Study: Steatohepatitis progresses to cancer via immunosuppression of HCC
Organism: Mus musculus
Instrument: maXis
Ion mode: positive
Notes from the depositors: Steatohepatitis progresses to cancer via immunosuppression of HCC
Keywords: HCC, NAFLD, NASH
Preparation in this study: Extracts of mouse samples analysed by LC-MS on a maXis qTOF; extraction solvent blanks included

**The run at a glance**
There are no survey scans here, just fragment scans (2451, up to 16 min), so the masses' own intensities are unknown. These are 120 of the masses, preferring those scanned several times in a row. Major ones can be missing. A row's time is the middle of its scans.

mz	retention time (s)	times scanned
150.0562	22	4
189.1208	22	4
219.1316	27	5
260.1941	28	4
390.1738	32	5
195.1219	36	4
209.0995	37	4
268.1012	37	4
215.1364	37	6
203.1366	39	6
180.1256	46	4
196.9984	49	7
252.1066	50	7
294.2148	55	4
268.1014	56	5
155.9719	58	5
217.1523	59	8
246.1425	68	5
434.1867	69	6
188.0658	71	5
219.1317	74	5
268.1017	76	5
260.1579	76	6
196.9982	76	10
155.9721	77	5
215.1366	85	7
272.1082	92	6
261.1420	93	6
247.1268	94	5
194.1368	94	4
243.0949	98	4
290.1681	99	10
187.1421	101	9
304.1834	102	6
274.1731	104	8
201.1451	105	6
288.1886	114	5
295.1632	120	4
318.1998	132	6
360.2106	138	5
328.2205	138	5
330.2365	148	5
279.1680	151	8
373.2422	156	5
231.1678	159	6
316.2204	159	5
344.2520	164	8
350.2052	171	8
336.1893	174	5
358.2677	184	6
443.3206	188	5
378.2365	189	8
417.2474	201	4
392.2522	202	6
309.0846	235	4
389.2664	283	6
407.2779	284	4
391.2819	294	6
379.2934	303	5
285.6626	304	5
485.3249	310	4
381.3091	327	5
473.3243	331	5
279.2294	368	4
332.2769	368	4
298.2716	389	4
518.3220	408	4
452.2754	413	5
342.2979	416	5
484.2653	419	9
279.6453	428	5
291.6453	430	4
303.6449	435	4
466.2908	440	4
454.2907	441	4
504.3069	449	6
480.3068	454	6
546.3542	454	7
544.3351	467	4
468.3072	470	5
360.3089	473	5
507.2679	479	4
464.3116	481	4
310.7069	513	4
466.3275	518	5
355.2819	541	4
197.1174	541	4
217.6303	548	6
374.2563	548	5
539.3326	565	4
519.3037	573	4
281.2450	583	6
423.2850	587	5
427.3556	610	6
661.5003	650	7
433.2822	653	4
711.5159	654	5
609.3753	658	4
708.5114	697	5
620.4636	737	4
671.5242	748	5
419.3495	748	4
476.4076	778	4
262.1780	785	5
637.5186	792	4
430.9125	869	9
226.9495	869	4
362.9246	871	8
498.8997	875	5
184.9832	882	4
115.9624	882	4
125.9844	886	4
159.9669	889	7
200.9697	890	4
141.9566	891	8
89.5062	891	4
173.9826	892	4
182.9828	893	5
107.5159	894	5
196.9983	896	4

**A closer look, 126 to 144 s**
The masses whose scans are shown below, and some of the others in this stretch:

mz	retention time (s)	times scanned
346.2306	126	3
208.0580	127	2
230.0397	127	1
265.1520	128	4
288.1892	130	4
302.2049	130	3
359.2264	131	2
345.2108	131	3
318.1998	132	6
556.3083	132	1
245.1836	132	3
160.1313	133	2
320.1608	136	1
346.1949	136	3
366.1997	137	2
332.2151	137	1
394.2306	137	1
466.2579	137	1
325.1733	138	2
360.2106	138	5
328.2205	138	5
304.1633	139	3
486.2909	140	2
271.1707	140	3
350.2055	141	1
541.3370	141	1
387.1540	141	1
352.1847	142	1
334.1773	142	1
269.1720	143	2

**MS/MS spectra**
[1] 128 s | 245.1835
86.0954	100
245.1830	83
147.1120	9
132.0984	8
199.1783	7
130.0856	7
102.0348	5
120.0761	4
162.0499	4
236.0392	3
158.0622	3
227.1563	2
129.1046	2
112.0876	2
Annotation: [M+H]+ of C12H24N2O3; a weak lead is Leucylleucine, CC(C)CC(N)C(=O)NC(CC(C)C)C(=O)O or something close to it. Likely class: Carboxylic acids and derivatives.
Ranked candidates for C12H24N2O3 [M+H]+: Leucylleucine, CC(C)CC(N)C(=O)NC(CC(C)C)C(=O)O (0.11); Isoleucylisoleucine, CCC(C)C(N)C(=O)NC(C(=O)O)C(C)CC (0.06); H-Leu-Ile-OH, CCC(C)C(NC(=O)C(N)CC(C)C)C(=O)O (0.06); H-Ile-Leu-OH, CCC(C)C(N)C(=O)NC(CC(C)C)C(=O)O (0.03); not listed (0.74)
Peaks: 86.0954: C5H12N+; 102.0348: C7H4N+; 130.0856: C6H12NO2+; 147.1120: C6H15N2O2+; 199.1783: C11H23N2O+; 245.1830: C12H25N2O3+ (precursor)

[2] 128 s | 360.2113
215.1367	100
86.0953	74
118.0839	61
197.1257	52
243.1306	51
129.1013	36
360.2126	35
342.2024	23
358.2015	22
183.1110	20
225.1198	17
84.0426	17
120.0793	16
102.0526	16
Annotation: C16H30N3O6+; most likely C16H29N3O6 as [M+H]+. No structure assigned.
Ranked candidates for C16H29N3O6 [M+H]+: Glu-Leu-Val, CC(C)CC(NC(=O)C(N)CCC(=O)O)C(=O)NC(C(=O)O)C(C)C (0.07); Glu-Ile-Val, CCC(C)C(NC(=O)C(N)CCC(=O)O)C(=O)NC(C(=O)O)C(C)C (0.06); not listed (0.87)
Peaks: 84.0426: C4H6NO+; 86.0953: C5H12N+; 120.0793: C8H10N+; 129.1013: C6H13N2O+; 183.1110: C9H15N2O2+; 215.1367: C10H19N2O3+; 342.2024: C16H28N3O5+; 360.2126: C16H30N3O6+ (precursor)

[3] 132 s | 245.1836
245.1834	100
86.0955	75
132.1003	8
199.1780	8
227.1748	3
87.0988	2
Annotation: Ion formula probably C12H25N2O3+. Likely class: Carboxylic acids and derivatives.
Peaks: 86.0955: C5H12N+; 132.1003: C6H14NO2+; 245.1834: C12H25N2O3+ (precursor)

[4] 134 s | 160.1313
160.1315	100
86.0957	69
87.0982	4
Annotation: Ion formula C8H18NO2+; adduct and structure open. This scan alone may not settle the call.
Peaks: 86.0957: C5H12N+; 160.1315: C8H18NO2+ (precursor)

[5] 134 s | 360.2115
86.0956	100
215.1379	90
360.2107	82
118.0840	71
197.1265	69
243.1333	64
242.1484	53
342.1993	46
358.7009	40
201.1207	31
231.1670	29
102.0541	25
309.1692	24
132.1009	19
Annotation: C16H30N3O6+; most likely C16H29N3O6 as [M+H]+. No structure assigned.
Ranked candidates for C16H29N3O6 [M+H]+: Glu-Leu-Val, CC(C)CC(NC(=O)C(N)CCC(=O)O)C(=O)NC(C(=O)O)C(C)C (0.07); Glu-Ile-Val, CCC(C)C(NC(=O)C(N)CCC(=O)O)C(=O)NC(C(=O)O)C(C)C (0.06); not listed (0.87)
Peaks: 86.0956: C5H12N+; 102.0541: C4H8NO2+; 132.1009: C6H14NO2+; 197.1265: C10H17N2O2+; 215.1379: C10H19N2O3+; 242.1484: C11H20N3O3+; 243.1333: C11H19N2O4+; 342.1993: C16H28N3O5+; 360.2107: C16H30N3O6+ (precursor)

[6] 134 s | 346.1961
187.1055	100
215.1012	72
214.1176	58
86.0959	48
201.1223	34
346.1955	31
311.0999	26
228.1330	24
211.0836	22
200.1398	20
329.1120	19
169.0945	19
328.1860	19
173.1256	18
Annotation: C15H28N3O6+; most likely C15H27N3O6 as [M+H]+. No structure assigned.
Peaks: 86.0959: C5H12N+; 187.1055: C8H15N2O3+; 200.1398: C9H18N3O2+; 201.1223: C9H17N2O3+; 214.1176: C9H16N3O3+; 215.1012: C9H15N2O4+; 228.1330: C10H18N3O3+; 328.1860: C15H26N3O5+; 346.1955: C15H28N3O6+ (precursor)

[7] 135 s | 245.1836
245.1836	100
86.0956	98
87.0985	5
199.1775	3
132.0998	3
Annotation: C12H25N2O3+; most likely C12H24N2O3 as [M+H]+. No structure assigned. Likely class: Carboxylic acids and derivatives.
Ranked candidates for C12H24N2O3 [M+H]+: Leucylleucine, CC(C)CC(N)C(=O)NC(CC(C)C)C(=O)O (0.18); H-Leu-Ile-OH, CCC(C)C(NC(=O)C(N)CC(C)C)C(=O)O (0.06); not listed (0.76)
Peaks: 86.0956: C5H12N+; 245.1836: C12H25N2O3+ (precursor)

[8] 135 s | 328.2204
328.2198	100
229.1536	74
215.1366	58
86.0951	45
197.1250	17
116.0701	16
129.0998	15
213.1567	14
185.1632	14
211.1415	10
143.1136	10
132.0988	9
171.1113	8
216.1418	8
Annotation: C16H30N3O4+; most likely C16H29N3O4 as [M+H]+. No structure assigned.
Ranked candidates for C16H29N3O4 [M+H]+: CCC(C)C(NC(=O)C1CCCN1C(=O)C(N)C(C)C)C(=O)O (0.24); Diprotin B, CC(C)CC(NC(=O)C1CCCN1C(=O)C(N)C(C)C)C(=O)O (0.17); Ile-Pro-Val, CCC(C)C(N)C(=O)N1CCCC1C(=O)NC(C(=O)O)C(C)C (0.07); not listed (0.52)
Peaks: 86.0951: C5H12N+; 116.0701: C5H10NO2+; 171.1113: C8H15N2O2+; 185.1632: C10H21N2O+; 215.1366: C10H19N2O3+; 229.1536: C11H21N2O3+; 328.2198: C16H30N3O4+ (precursor)

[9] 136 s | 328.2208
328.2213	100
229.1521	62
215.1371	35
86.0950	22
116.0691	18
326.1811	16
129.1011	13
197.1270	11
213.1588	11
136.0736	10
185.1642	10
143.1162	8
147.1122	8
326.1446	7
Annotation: C16H30N3O4+; most likely C16H29N3O4 as [M+H]+. No structure assigned.
Ranked candidates for C16H29N3O4 [M+H]+: CCC(C)C(NC(=O)C1CCCN1C(=O)C(N)C(C)C)C(=O)O (0.24); Diprotin B, CC(C)CC(NC(=O)C1CCCN1C(=O)C(N)C(C)C)C(=O)O (0.17); Ile-Pro-Val, CCC(C)C(N)C(=O)N1CCCC1C(=O)NC(C(=O)O)C(C)C (0.07); not listed (0.52)
Peaks: 86.0950: C5H12N+; 116.0691: C5H10NO2+; 129.1011: C6H13N2O+; 143.1162: C7H15N2O+; 147.1122: C6H15N2O2+; 185.1642: C10H21N2O+; 197.1270: C10H17N2O2+; 213.1588: C11H21N2O2+; 215.1371: C10H19N2O3+; 229.1521: C11H21N2O3+; 328.2213: C16H30N3O4+ (precursor)

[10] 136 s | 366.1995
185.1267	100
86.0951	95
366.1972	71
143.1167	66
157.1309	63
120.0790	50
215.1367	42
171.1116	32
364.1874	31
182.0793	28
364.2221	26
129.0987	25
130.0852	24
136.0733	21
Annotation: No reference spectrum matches. No formula scored well. By mass alone: 86.0951 C5H12N+.

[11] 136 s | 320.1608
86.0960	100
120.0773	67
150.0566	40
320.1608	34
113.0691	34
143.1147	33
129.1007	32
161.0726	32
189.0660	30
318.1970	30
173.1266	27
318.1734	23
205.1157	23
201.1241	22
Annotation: C16H22N3O4+; most likely C16H21N3O4 as [M+H]+. No structure assigned. This scan alone may not settle the call.
Ranked candidates for C16H21N3O4 [M+H]+: Gly-Phe-Pro, NCC(=O)NC(Cc1ccccc1)C(=O)N1CCCC1C(=O)O (0.08); Gly-Pro-Phe, NCC(=O)N1CCCC1C(=O)NC(Cc1ccccc1)C(=O)O (0.08); not listed (0.84)
Peaks: 86.0960: C5H12N+; 113.0691: C5H9N2O+; 120.0773: C3H10N3O2+; 129.1007: C6H13N2O+; 173.1266: C8H17N2O2+; 189.0660: C10H9N2O2+; 201.1241: C9H17N2O3+; 320.1608: C16H22N3O4+ (precursor)

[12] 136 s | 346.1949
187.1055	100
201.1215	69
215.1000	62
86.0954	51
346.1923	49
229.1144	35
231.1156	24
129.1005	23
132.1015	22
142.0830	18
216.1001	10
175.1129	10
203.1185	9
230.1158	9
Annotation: C15H28N3O6+; most likely C15H27N3O6 as [M+H]+. No structure assigned.

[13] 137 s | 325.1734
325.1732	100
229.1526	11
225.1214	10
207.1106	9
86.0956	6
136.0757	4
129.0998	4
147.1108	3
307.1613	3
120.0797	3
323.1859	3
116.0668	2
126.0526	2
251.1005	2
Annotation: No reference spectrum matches. No formula scored well. Precursor loses H2O to 307.1613. By mass alone: 86.0956 C5H12N+.

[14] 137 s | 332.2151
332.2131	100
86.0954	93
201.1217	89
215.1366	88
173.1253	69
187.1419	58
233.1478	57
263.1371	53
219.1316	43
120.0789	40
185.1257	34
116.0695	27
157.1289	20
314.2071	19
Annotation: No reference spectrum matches. No formula scored well. By mass alone: 116.0695 C5H10NO2+, 86.0954 C5H12N+.

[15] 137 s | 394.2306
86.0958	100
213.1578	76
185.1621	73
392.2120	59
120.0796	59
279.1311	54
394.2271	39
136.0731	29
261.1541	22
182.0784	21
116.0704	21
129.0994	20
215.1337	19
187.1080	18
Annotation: Ion formula probably C20H32N3O5+. This scan alone may not settle the call.
Peaks: 86.0958: C5H12N+; 116.0704: C5H10NO2+; 120.0796: C8H10N+; 182.0784: C4H12N3O5+; 187.1080: C8H15N2O3+; 213.1578: C11H21N2O2+; 279.1311: C14H19N2O4+

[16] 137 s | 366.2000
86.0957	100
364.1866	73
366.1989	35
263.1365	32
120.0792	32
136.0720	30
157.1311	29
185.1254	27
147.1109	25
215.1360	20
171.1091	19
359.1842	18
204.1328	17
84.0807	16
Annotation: Ion formula probably C18H28N3O5+. This scan alone may not settle the call.
Ranked candidates for C18H27N3O5 [M+H]+: Leu-Ser-Phe, CC(C)CC(N)C(=O)NC(CO)C(=O)NC(Cc1ccccc1)C(=O)O (0.10); Ser-Leu-Phe, CC(C)CC(NC(=O)C(N)CO)C(=O)NC(Cc1ccccc1)C(=O)O (0.08); Leu-Ala-Tyr, CC(C)CC(N)C(=O)NC(C)C(=O)NC(Cc1ccc(O)cc1)C(=O)O (0.07); Ile-Ala-Tyr, CCC(C)C(N)C(=O)NC(C)C(=O)NC(Cc1ccc(O)cc1)C(=O)O (0.03); Ala-Ile-Tyr, CCC(C)C(NC(=O)C(C)N)C(=O)NC(Cc1ccc(O)cc1)C(=O)O (0.03); not listed (0.69)
Peaks: 84.0807: C5H10N+; 86.0957: C5H12N+; 120.0792: C8H10N+; 136.0720: C3H10N3O3+; 204.1328: C8H18N3O3+; 263.1365: C14H19N2O3+; 366.1989: C18H28N3O5+ (precursor)

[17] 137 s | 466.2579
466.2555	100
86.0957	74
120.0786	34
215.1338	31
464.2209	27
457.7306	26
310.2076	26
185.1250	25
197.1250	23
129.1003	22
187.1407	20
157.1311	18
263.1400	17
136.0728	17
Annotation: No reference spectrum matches. No formula scored well. By mass alone: 86.0957 C5H12N+.

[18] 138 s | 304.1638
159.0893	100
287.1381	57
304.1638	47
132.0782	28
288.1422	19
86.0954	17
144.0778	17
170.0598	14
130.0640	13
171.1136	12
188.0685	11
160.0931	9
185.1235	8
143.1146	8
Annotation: [M+H]+ of C16H21N3O3; a weak lead is tryptophylvaline, CC(C)C(NC(=O)C(N)Cc1c[nH]c2ccccc12)C(=O)O or something close to it. Likely class: Carboxylic acids and derivatives.
Peaks: 86.0954: C5H12N+; 130.0640: C9H8N+; 170.0598: C11H8NO+; 171.1136: C8H15N2O2+; 188.0685: C11H10NO2+; 287.1381: C16H19N2O3+; 304.1638: C16H22N3O3+ (precursor)

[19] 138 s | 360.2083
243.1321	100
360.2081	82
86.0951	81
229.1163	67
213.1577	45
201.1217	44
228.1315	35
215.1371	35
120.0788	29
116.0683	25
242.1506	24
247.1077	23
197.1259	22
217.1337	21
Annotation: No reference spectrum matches. No formula scored well. By mass alone: 86.0951 C5H12N+.

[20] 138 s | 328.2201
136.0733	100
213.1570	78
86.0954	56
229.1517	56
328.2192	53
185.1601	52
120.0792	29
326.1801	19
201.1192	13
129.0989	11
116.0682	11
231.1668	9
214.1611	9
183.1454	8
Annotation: Ion formula probably C16H30N3O4+. This scan alone may not settle the call.

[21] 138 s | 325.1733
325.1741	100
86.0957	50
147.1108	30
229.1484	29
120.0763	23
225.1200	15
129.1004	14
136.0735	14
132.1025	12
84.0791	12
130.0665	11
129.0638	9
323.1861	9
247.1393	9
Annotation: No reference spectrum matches. No formula scored well. By mass alone: 86.0957 C5H12N+, 84.0791 C5H10N+.

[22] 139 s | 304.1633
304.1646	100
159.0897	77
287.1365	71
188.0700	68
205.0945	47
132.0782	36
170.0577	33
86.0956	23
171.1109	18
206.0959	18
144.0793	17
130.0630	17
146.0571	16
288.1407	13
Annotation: [M+H]+ of C16H21N3O3; a weak lead is tryptophylvaline, CC(C)C(NC(=O)C(N)Cc1c[nH]c2ccccc12)C(=O)O or something close to it. Likely class: Carboxylic acids and derivatives.
Peaks: 86.0956: C5H12N+; 144.0793: C10H10N+; 146.0571: C4H8N3O3+; 171.1109: C8H15N2O2+; 188.0700: C11H10NO2+; 287.1365: C16H19N2O3+; 304.1646: C16H22N3O3+ (precursor)

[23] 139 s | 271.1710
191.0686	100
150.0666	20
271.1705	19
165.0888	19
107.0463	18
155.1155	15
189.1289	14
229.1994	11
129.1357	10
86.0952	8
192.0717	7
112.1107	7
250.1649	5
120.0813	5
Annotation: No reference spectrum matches. No formula scored well. By mass alone: 112.1107 C7H14N+, 86.0952 C5H12N+.

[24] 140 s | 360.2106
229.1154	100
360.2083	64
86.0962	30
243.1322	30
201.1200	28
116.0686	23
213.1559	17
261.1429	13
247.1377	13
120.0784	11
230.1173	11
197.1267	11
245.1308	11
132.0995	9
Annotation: Ion formula C16H30N3O6+; adduct and structure open. This scan alone may not settle the call.

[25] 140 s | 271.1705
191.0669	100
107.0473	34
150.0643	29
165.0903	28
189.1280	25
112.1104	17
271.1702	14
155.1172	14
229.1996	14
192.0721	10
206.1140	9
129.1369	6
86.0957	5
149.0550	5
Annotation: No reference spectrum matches. No formula scored well. By mass alone: 129.1369 C7H17N2+, 112.1104 C7H14N+, 86.0957 C5H12N+.

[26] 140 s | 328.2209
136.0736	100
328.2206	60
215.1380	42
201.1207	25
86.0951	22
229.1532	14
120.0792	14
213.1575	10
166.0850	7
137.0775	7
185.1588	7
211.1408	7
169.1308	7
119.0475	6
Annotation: C16H30N3O4+; most likely C16H29N3O4 as [M+H]+. No structure assigned. This scan alone may not settle the call.
Peaks: 86.0951: C5H12N+; 120.0792: C8H10N+; 166.0850: C9H12NO2+; 213.1575: C11H21N2O2+; 215.1380: C10H19N2O3+; 229.1532: C11H21N2O3+; 328.2206: C16H30N3O4+ (precursor)

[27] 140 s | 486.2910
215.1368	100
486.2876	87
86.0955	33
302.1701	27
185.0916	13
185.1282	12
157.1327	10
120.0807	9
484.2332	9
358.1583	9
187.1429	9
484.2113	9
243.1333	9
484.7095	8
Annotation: C22H40N5O7+; most likely C22H39N5O7 as [M+H]+. No structure assigned. Likely class: Polypeptides. This scan alone may not settle the call.
Ranked candidates for C22H39N5O7 [M+H]+: CC(C)CC(N)C(=O)NC(C)C(=O)NC(CO)C(=O)N1CCCC1C(=O)NC(C(=O)O)C(C)C (in silico) (0.08); CC(C)CC(NC(=O)C(C)N)C(=O)NC(CO)C(=O)N1CCCC1C(=O)NC(C(=O)O)C(C)C (in silico) (0.03); not listed (0.89)
Peaks: 86.0955: C5H12N+; 120.0807: C8H10N+; 157.1327: C8H17N2O+; 185.0916: C8H13N2O3+; 185.1282: C9H17N2O2+; 187.1429: C9H19N2O2+; 243.1333: C11H19N2O4+; 302.1701: C13H24N3O5+; 358.1583: C15H24N3O7+; 486.2876: C22H40N5O7+ (precursor)

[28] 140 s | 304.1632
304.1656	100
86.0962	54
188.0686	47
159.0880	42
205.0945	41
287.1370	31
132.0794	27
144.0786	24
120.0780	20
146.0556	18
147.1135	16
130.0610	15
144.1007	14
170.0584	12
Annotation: C16H22N3O3+; most likely C16H21N3O3 as [M+H]+. No structure assigned. Likely class: Carboxylic acids and derivatives.
Ranked candidates for C16H21N3O3 [M+H]+: tryptophylvaline, CC(C)C(NC(=O)C(N)Cc1c[nH]c2ccccc12)C(=O)O (0.11); Val-trp, CC(C)C(N)C(=O)NC(Cc1c[nH]c2ccccc12)C(=O)O (0.10); not listed (0.79)
Peaks: 86.0962: C5H12N+; 130.0610: C4H8N3O2+; 132.0794: C9H10N+; 144.1007: C7H14NO2+; 146.0556: C4H8N3O3+; 147.1135: C6H15N2O2+; 170.0584: C11H8NO+; 188.0686: C11H10NO2+; 287.1370: C16H19N2O3+; 304.1656: C16H22N3O3+ (precursor)

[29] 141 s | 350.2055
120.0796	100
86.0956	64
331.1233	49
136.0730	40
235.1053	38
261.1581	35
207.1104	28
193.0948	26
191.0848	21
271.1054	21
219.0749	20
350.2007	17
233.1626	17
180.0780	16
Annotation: C18H28N3O4+; most likely C18H27N3O4 as [M+H]+. No structure assigned. This scan alone may not settle the call.
Ranked candidates for C18H27N3O4 [M+H]+: Phe-Ile-Ala, CCC(C)C(NC(=O)C(N)Cc1ccccc1)C(=O)NC(C)C(=O)O (0.05); Leu-Phe-Ala, CC(C)CC(N)C(=O)NC(Cc1ccccc1)C(=O)NC(C)C(=O)O (0.04); Ile-Phe-Ala, CCC(C)C(N)C(=O)NC(Cc1ccccc1)C(=O)NC(C)C(=O)O (0.03); not listed (0.88)
Peaks: 86.0956: C5H12N+; 120.0796: C8H10N+; 191.0848: C15H11+; 207.1104: C11H15N2O2+; 219.0749: C11H11N2O3+; 233.1626: C14H21N2O+; 235.1053: C12H15N2O3+; 261.1581: C15H21N2O2+

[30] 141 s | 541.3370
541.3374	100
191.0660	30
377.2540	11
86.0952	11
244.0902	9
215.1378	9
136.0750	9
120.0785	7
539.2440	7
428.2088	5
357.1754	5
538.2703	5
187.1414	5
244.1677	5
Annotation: C30H45N4O5+; most likely C30H44N4O5 as [M+H]+. No structure assigned. This scan alone may not settle the call.
Peaks: 86.0952: C5H12N+; 136.0750: C8H10NO+; 191.0660: C6H11N2O5+; 215.1378: C10H19N2O3+; 244.0902: C9H14N3O5+; 377.2540: C20H33N4O3+; 541.3374: C30H45N4O5+ (precursor)

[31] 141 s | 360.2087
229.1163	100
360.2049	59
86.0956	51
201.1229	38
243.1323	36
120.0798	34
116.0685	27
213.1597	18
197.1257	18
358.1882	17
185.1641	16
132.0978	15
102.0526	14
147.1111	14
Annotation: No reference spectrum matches. No formula scored well. By mass alone: 147.1111 C6H15N2O2+, 86.0956 C5H12N+.

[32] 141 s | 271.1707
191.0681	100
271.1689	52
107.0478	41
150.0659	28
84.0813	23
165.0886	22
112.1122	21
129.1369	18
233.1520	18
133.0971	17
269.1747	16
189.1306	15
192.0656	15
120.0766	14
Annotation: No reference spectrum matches. No formula scored well. By mass alone: 129.1369 C7H17N2+, 112.1122 C7H14N+, 84.0813 C5H10N+.

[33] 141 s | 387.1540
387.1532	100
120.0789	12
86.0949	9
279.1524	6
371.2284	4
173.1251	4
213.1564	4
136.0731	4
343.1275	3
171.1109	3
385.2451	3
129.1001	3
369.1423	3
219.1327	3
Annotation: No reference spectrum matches. No formula scored well. Precursor loses H2O to 369.1423. By mass alone: 86.0949 C5H12N+.

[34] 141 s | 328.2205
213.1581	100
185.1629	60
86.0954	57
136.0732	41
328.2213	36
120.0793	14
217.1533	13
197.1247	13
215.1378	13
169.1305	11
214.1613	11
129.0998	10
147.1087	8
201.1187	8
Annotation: C16H30N3O4+; most likely C16H29N3O4 as [M+H]+. No structure assigned. This scan alone may not settle the call.
Peaks: 86.0954: C5H12N+; 120.0793: C8H10N+; 185.1629: C10H21N2O+; 213.1581: C11H21N2O2+; 215.1378: C10H19N2O3+; 217.1533: C10H21N2O3+; 328.2213: C16H30N3O4+ (precursor)

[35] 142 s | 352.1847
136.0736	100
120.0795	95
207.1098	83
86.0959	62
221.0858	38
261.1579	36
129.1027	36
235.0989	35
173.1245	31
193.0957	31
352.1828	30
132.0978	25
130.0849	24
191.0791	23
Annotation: C17H26N3O5+; most likely C17H25N3O5 as [M+H]+. No structure assigned. This scan alone may not settle the call.
Peaks: 86.0959: C5H12N+; 120.0795: C8H10N+; 129.1027: C6H13N2O+; 130.0849: C6H12NO2+; 193.0957: C10H13N2O2+; 261.1579: C15H21N2O2+; 352.1828: C17H26N3O5+ (precursor)

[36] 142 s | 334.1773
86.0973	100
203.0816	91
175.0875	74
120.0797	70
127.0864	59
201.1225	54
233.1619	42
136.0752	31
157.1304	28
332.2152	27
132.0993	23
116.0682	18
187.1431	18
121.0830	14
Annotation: Ion formula probably C17H24N3O4+.
Peaks: 86.0973: C5H12N+; 120.0797: C8H10N+; 127.0864: C6H11N2O+; 136.0752: C8H10NO+; 175.0875: C10H11N2O+; 187.1431: C9H19N2O2+; 201.1225: C9H17N2O3+; 203.0816: C11H11N2O2+

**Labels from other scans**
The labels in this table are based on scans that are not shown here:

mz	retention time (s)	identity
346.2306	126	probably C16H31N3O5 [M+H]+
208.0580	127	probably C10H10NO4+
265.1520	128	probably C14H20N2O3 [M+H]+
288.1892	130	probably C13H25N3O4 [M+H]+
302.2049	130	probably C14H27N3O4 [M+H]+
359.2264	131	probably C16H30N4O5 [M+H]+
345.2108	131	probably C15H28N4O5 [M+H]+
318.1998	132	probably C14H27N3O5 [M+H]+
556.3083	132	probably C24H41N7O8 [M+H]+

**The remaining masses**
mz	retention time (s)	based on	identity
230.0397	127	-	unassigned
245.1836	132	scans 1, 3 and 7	tentatively Leucylleucine or an isomer, C12H24N2O3 [M+H]+
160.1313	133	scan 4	probably C8H18NO2+
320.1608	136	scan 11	probably C16H21N3O4 [M+H]+
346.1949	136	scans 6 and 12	probably C15H27N3O6 [M+H]+
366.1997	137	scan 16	tentatively C18H28N3O5+
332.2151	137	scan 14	unassigned
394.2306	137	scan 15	tentatively C20H32N3O5+
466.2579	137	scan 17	unassigned
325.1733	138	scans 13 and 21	unassigned
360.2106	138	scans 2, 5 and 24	probably C16H29N3O6 [M+H]+
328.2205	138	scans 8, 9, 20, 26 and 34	probably C16H29N3O4 [M+H]+
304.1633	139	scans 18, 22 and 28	tentatively tryptophylvaline or an isomer, C16H21N3O3 [M+H]+
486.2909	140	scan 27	probably C22H39N5O7 [M+H]+
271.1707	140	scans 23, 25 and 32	unassigned
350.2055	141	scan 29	probably C18H27N3O4 [M+H]+
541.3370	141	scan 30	probably C30H44N4O5 [M+H]+
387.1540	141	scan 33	unassigned
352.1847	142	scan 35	probably C17H25N3O5 [M+H]+
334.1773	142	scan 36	tentatively C17H24N3O4+
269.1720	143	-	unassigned